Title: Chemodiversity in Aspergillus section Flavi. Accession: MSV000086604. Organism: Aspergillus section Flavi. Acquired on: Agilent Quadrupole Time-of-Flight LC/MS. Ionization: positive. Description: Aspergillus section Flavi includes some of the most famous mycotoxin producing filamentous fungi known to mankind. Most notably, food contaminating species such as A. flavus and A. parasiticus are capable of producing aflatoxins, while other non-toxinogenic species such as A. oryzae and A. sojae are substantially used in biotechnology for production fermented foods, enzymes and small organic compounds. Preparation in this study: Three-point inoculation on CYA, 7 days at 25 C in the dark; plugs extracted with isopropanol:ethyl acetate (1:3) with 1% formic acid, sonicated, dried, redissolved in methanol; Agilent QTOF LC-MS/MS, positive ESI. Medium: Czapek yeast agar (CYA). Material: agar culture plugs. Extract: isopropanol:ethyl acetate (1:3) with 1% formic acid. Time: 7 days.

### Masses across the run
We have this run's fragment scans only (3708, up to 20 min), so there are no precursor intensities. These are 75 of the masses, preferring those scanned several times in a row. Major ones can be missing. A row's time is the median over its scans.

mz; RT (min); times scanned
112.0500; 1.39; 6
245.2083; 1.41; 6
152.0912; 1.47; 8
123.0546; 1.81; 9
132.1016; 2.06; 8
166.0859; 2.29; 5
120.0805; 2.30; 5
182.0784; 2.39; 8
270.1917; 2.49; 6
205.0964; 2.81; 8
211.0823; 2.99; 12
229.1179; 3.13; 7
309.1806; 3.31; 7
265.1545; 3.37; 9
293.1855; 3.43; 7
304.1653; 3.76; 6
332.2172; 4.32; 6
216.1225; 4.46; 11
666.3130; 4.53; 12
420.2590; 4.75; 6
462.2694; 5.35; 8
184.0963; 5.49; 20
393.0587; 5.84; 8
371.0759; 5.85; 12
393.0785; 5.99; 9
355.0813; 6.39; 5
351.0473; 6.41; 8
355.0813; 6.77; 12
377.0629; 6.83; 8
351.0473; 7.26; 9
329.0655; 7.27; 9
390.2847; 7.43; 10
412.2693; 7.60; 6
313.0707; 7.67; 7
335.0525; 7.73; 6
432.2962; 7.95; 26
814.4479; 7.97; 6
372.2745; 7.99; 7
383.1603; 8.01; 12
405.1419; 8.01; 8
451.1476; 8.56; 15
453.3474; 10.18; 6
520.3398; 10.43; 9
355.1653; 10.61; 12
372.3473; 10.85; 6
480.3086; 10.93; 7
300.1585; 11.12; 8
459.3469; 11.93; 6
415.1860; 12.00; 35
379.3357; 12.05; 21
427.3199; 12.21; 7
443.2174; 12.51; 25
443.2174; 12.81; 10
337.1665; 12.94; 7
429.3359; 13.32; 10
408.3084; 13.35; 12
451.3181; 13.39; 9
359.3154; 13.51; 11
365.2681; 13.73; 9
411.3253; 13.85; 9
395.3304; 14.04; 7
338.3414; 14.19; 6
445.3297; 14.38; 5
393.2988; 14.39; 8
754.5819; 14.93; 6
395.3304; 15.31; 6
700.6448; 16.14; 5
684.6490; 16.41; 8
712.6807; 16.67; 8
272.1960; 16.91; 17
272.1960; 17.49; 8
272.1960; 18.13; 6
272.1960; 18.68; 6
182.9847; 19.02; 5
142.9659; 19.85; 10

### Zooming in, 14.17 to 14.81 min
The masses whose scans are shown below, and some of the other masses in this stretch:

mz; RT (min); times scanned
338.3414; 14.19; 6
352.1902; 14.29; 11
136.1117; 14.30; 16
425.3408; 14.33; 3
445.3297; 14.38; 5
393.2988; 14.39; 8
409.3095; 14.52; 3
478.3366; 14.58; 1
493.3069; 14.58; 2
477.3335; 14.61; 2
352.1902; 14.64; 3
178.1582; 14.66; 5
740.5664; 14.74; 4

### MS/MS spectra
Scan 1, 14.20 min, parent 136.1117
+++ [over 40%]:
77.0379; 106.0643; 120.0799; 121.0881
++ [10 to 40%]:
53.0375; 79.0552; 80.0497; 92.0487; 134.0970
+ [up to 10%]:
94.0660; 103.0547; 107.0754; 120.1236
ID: The ion is C9H14N+.
Assigned peaks: m/z 53.0375 C4H5+ loss of C5H9N | m/z 77.0379 C6H5+ loss of C3H9N | m/z 80.0497 C5H6N+ loss of C4H8 | m/z 92.0487 C6H6N+ loss of C3H8 | m/z 106.0643 C7H8N+ loss of C2H6 | m/z 120.0799 C8H10N+ loss of CH4 | m/z 121.0881 C8H11N+•

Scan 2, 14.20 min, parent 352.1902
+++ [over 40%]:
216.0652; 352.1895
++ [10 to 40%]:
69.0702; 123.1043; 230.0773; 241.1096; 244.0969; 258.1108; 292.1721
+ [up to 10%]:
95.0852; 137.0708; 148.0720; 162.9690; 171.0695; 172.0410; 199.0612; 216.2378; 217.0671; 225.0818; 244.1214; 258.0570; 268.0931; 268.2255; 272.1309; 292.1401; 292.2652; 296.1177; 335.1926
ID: The ion is C22H26NO3+.
Assigned peaks: m/z 69.0702 C5H9+ | m/z 95.0852 C7H11+ | m/z 216.0652 C12H10NO3+ | m/z 241.1096 C15H15NO2+• | m/z 244.0969 C14H14NO3+ | m/z 258.1108 C15H16NO3+ loss of C7H10 | m/z 352.1895 C22H26NO3+ precursor

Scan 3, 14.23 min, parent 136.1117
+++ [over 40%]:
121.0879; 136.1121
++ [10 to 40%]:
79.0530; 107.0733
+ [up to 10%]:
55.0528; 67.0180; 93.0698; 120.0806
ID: The ion is C9H14N+.
Assigned peaks: m/z 79.0530 C6H7+ loss of C3H7N | m/z 93.0698 C7H9+ loss of C2H5N | m/z 107.0733 C7H9N+• | m/z 121.0879 C8H11N+• | m/z 136.1121 C9H14N+ precursor

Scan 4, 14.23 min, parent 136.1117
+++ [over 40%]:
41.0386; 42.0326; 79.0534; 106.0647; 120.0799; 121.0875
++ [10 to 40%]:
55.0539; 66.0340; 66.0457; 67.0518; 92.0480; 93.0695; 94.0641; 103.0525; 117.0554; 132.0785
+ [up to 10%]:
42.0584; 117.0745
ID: The ion is C9H14N+.
Assigned peaks: m/z 41.0386 C3H5+ loss of C6H9N | m/z 55.0539 C4H7+ loss of C5H7N | m/z 66.0340 C4H4N+ loss of C5H10 | m/z 79.0534 C6H7+ loss of C3H7N | m/z 93.0695 C7H9+ loss of C2H5N | m/z 94.0641 C6H8N+ loss of C3H6 | m/z 106.0647 C7H8N+ loss of C2H6 | m/z 120.0799 C8H10N+ loss of CH4 | m/z 121.0875 C8H11N+•

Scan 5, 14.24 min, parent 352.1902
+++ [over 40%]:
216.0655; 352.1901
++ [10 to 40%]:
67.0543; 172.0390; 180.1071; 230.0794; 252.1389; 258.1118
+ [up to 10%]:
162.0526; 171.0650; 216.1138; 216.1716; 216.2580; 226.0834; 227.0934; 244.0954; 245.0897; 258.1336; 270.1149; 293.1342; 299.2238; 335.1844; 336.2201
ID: The ion is C22H26NO3+.
Assigned peaks: m/z 67.0543 C5H7+ | m/z 172.0390 C10H6NO2+ | m/z 216.0655 C12H10NO3+ | m/z 230.0794 C13H12NO3+ | m/z 244.0954 C14H14NO3+ | m/z 252.1389 C17H18NO+ | m/z 258.1118 C15H16NO3+ loss of C7H10 | m/z 352.1901 C22H26NO3+ precursor

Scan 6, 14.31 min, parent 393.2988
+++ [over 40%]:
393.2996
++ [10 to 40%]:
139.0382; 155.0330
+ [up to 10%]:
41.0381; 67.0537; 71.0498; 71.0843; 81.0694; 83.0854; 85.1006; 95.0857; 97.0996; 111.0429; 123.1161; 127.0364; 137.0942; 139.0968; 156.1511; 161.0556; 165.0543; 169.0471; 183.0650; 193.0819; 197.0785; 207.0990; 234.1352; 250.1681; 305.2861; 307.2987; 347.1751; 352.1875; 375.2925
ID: The ion is C24H41O4+.
Ranked candidates for C24H40O4 [M+H]+: 1-(2,3,4-trihydroxyphenyl)octadecan-1-one, CCCCCCCCCCCCCCCCCC(=O)c1ccc(O)c(O)c1O, p=14% | 4-hydroxy-6-(2-oxononadecyl)pyran-2-one, CCCCCCCCCCCCCCCCCC(=O)Cc1cc(O)cc(=O)o1, p=10% | 1-(2,4,5-trihydroxyphenyl)octadecan-1-one, CCCCCCCCCCCCCCCCCC(=O)c1cc(O)c(O)cc1O, p=4% | none of these, p=72%
Assigned peaks: m/z 71.0498 C4H7O+ | m/z 71.0843 C5H11+ | m/z 81.0694 C6H9+ | m/z 83.0854 C6H11+ | m/z 85.1006 C6H13+ | m/z 95.0857 C7H11+ | m/z 123.1161 C9H15+ | m/z 139.0382 C7H7O3+ | m/z 155.0330 C7H7O4+ | m/z 165.0543 C9H9O3+ | m/z 183.0650 C9H11O4+ | m/z 307.2987 C21H39O+ loss of C3H2O3 | m/z 393.2996 C24H41O4+ precursor

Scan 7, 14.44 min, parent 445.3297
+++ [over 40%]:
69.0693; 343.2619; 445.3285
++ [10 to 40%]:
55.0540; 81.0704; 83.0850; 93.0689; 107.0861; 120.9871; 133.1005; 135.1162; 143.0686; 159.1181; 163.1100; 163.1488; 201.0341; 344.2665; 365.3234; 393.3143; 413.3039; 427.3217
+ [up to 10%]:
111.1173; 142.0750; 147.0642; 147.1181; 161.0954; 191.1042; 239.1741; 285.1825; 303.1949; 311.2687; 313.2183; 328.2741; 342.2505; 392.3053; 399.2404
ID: The ion is C28H45O4+.
Assigned peaks: m/z 55.0540 C4H7+ | m/z 69.0693 C5H9+ | m/z 81.0704 C6H9+ | m/z 83.0850 C6H11+ | m/z 93.0689 C7H9+ | m/z 107.0861 C8H11+ | m/z 111.1173 C8H15+ | m/z 133.1005 C10H13+ | m/z 135.1162 C10H15+ | m/z 147.0642 C6H11O4+ | m/z 161.0954 C11H13O+ | m/z 163.1488 C12H19+ | m/z 285.1825 C19H25O2+ | m/z 303.1949 C19H27O3+ | m/z 343.2619 C23H35O2+ | m/z 413.3039 C27H41O3+ loss of CH4O | m/z 427.3217 C28H43O3+ loss of H2O | m/z 445.3285 C28H45O4+ precursor

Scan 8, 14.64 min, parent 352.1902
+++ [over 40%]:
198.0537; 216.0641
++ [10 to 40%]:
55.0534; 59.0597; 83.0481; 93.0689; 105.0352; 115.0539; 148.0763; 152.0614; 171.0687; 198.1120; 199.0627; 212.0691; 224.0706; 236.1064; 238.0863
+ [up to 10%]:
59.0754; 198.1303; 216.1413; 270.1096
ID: Ion formula probably C22H26NO3+.
Assigned peaks: m/z 55.0534 C4H7+ | m/z 83.0481 C5H7O+ | m/z 93.0689 C7H9+ | m/z 115.0539 C9H7+ | m/z 148.0763 C9H10NO+ | m/z 152.0614 C12H8+• | m/z 198.0537 C12H8NO2+ | m/z 198.1120 C10H16NO3+ | m/z 199.0627 C12H9NO2+• | m/z 212.0691 C13H10NO2+ | m/z 216.0641 C12H10NO3+ | m/z 224.0706 C14H10NO2+ | m/z 236.1064 C16H14NO+ | m/z 238.0863 C15H12NO2+

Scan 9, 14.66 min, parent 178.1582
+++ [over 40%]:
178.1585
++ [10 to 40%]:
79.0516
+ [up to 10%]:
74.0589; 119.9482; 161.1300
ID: Ion formula probably C12H20N+. This scan alone may not settle the call.

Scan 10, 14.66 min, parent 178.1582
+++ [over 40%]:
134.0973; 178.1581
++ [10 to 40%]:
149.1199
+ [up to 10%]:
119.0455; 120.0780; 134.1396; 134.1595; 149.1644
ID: Ion formula probably C12H20N+. This scan alone may not settle the call.

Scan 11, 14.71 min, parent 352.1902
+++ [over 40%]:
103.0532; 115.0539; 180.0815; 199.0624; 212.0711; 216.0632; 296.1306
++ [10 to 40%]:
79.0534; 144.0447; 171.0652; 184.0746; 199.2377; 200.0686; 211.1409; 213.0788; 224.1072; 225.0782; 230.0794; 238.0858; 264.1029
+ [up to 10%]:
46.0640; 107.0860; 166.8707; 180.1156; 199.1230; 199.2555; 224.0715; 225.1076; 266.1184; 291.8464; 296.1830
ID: Ion formula probably C22H26NO3+.
Assigned peaks: m/z 46.0640 C2H8N+ | m/z 79.0534 C6H7+ | m/z 103.0532 C8H7+ | m/z 107.0860 C8H11+ | m/z 115.0539 C9H7+ | m/z 144.0447 C9H6NO+ | m/z 180.0815 C13H10N+ | m/z 184.0746 C12H10NO+ | m/z 199.0624 C12H9NO2+• | m/z 212.0711 C13H10NO2+ | m/z 213.0788 C13H11NO2+• | m/z 224.1072 C15H14NO+ | m/z 225.0782 C14H11NO2+• | m/z 230.0794 C13H12NO3+ | m/z 238.0858 C15H12NO2+ | m/z 264.1029 C17H14NO2+ loss of C5H12O

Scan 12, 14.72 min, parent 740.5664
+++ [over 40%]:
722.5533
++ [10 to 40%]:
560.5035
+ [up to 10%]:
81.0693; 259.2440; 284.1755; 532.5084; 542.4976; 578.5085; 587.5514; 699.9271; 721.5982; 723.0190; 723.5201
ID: A weak lead: HexCer 36:3;O3, C42H77NO9, [M+H]+. This scan alone may not settle the call.
Assigned peaks: m/z 532.5084 C35H66NO2+ | m/z 560.5035 C36H66NO3+ | m/z 722.5533 C42H76NO8+ loss of H2O

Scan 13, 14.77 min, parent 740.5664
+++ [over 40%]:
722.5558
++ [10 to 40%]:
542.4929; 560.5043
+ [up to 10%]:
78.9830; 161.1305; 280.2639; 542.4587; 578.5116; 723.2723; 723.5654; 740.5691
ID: C42H78NO9+; most likely C42H77NO9 as [M+H]+. No structure assigned.
Assigned peaks: m/z 542.4929 C36H64NO2+ | m/z 560.5043 C36H66NO3+ | m/z 578.5116 C36H68NO4+ | m/z 722.5558 C42H76NO8+ loss of H2O | m/z 740.5691 C42H78NO9+ precursor

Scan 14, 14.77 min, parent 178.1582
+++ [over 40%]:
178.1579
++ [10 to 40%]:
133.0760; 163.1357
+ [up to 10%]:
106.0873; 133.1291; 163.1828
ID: C12H20N+; most likely C12H19N as [M+H]+. No structure assigned.
Ranked candidates for C12H19N [M+H]+: 4-tert-butyl-N,N-dimethylaniline, CN(C)c1ccc(C(C)(C)C)cc1, p=28% | none of these, p=72%
Assigned peaks: m/z 163.1357 C11H17N+• | m/z 178.1579 C12H20N+ precursor

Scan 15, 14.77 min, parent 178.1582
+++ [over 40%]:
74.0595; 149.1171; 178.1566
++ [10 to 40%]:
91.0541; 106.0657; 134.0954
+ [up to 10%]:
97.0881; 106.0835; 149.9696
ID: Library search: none. Formula: undetermined. Small ions: 149.1171 C7H17O3+, 134.0954 C9H12N+, 106.0657 C7H8N+, 91.0541 C7H7+. Commonly read as 91.0541 (benzyl or tropylium), though other structures fit.

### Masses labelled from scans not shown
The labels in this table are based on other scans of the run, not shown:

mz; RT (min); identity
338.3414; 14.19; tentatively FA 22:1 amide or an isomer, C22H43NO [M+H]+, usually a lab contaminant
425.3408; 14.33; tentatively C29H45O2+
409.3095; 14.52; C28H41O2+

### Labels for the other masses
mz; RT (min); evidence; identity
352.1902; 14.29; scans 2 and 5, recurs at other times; C22H26NO3+ (perhaps background, or a peak's tail)
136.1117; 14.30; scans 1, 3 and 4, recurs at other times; C9H14N+ (perhaps background, or a peak's tail)
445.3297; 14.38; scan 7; C28H45O4+
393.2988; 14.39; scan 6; C24H41O4+
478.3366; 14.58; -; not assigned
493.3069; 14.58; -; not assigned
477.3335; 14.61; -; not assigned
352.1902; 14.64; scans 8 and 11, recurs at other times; tentatively C22H26NO3+ (perhaps background, or a peak's tail)
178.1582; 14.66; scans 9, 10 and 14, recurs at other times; probably C12H19N [M+H]+ (perhaps background, or a peak's tail)
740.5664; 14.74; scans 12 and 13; tentatively HexCer 36:3;O3, C42H77NO9 [M+H]+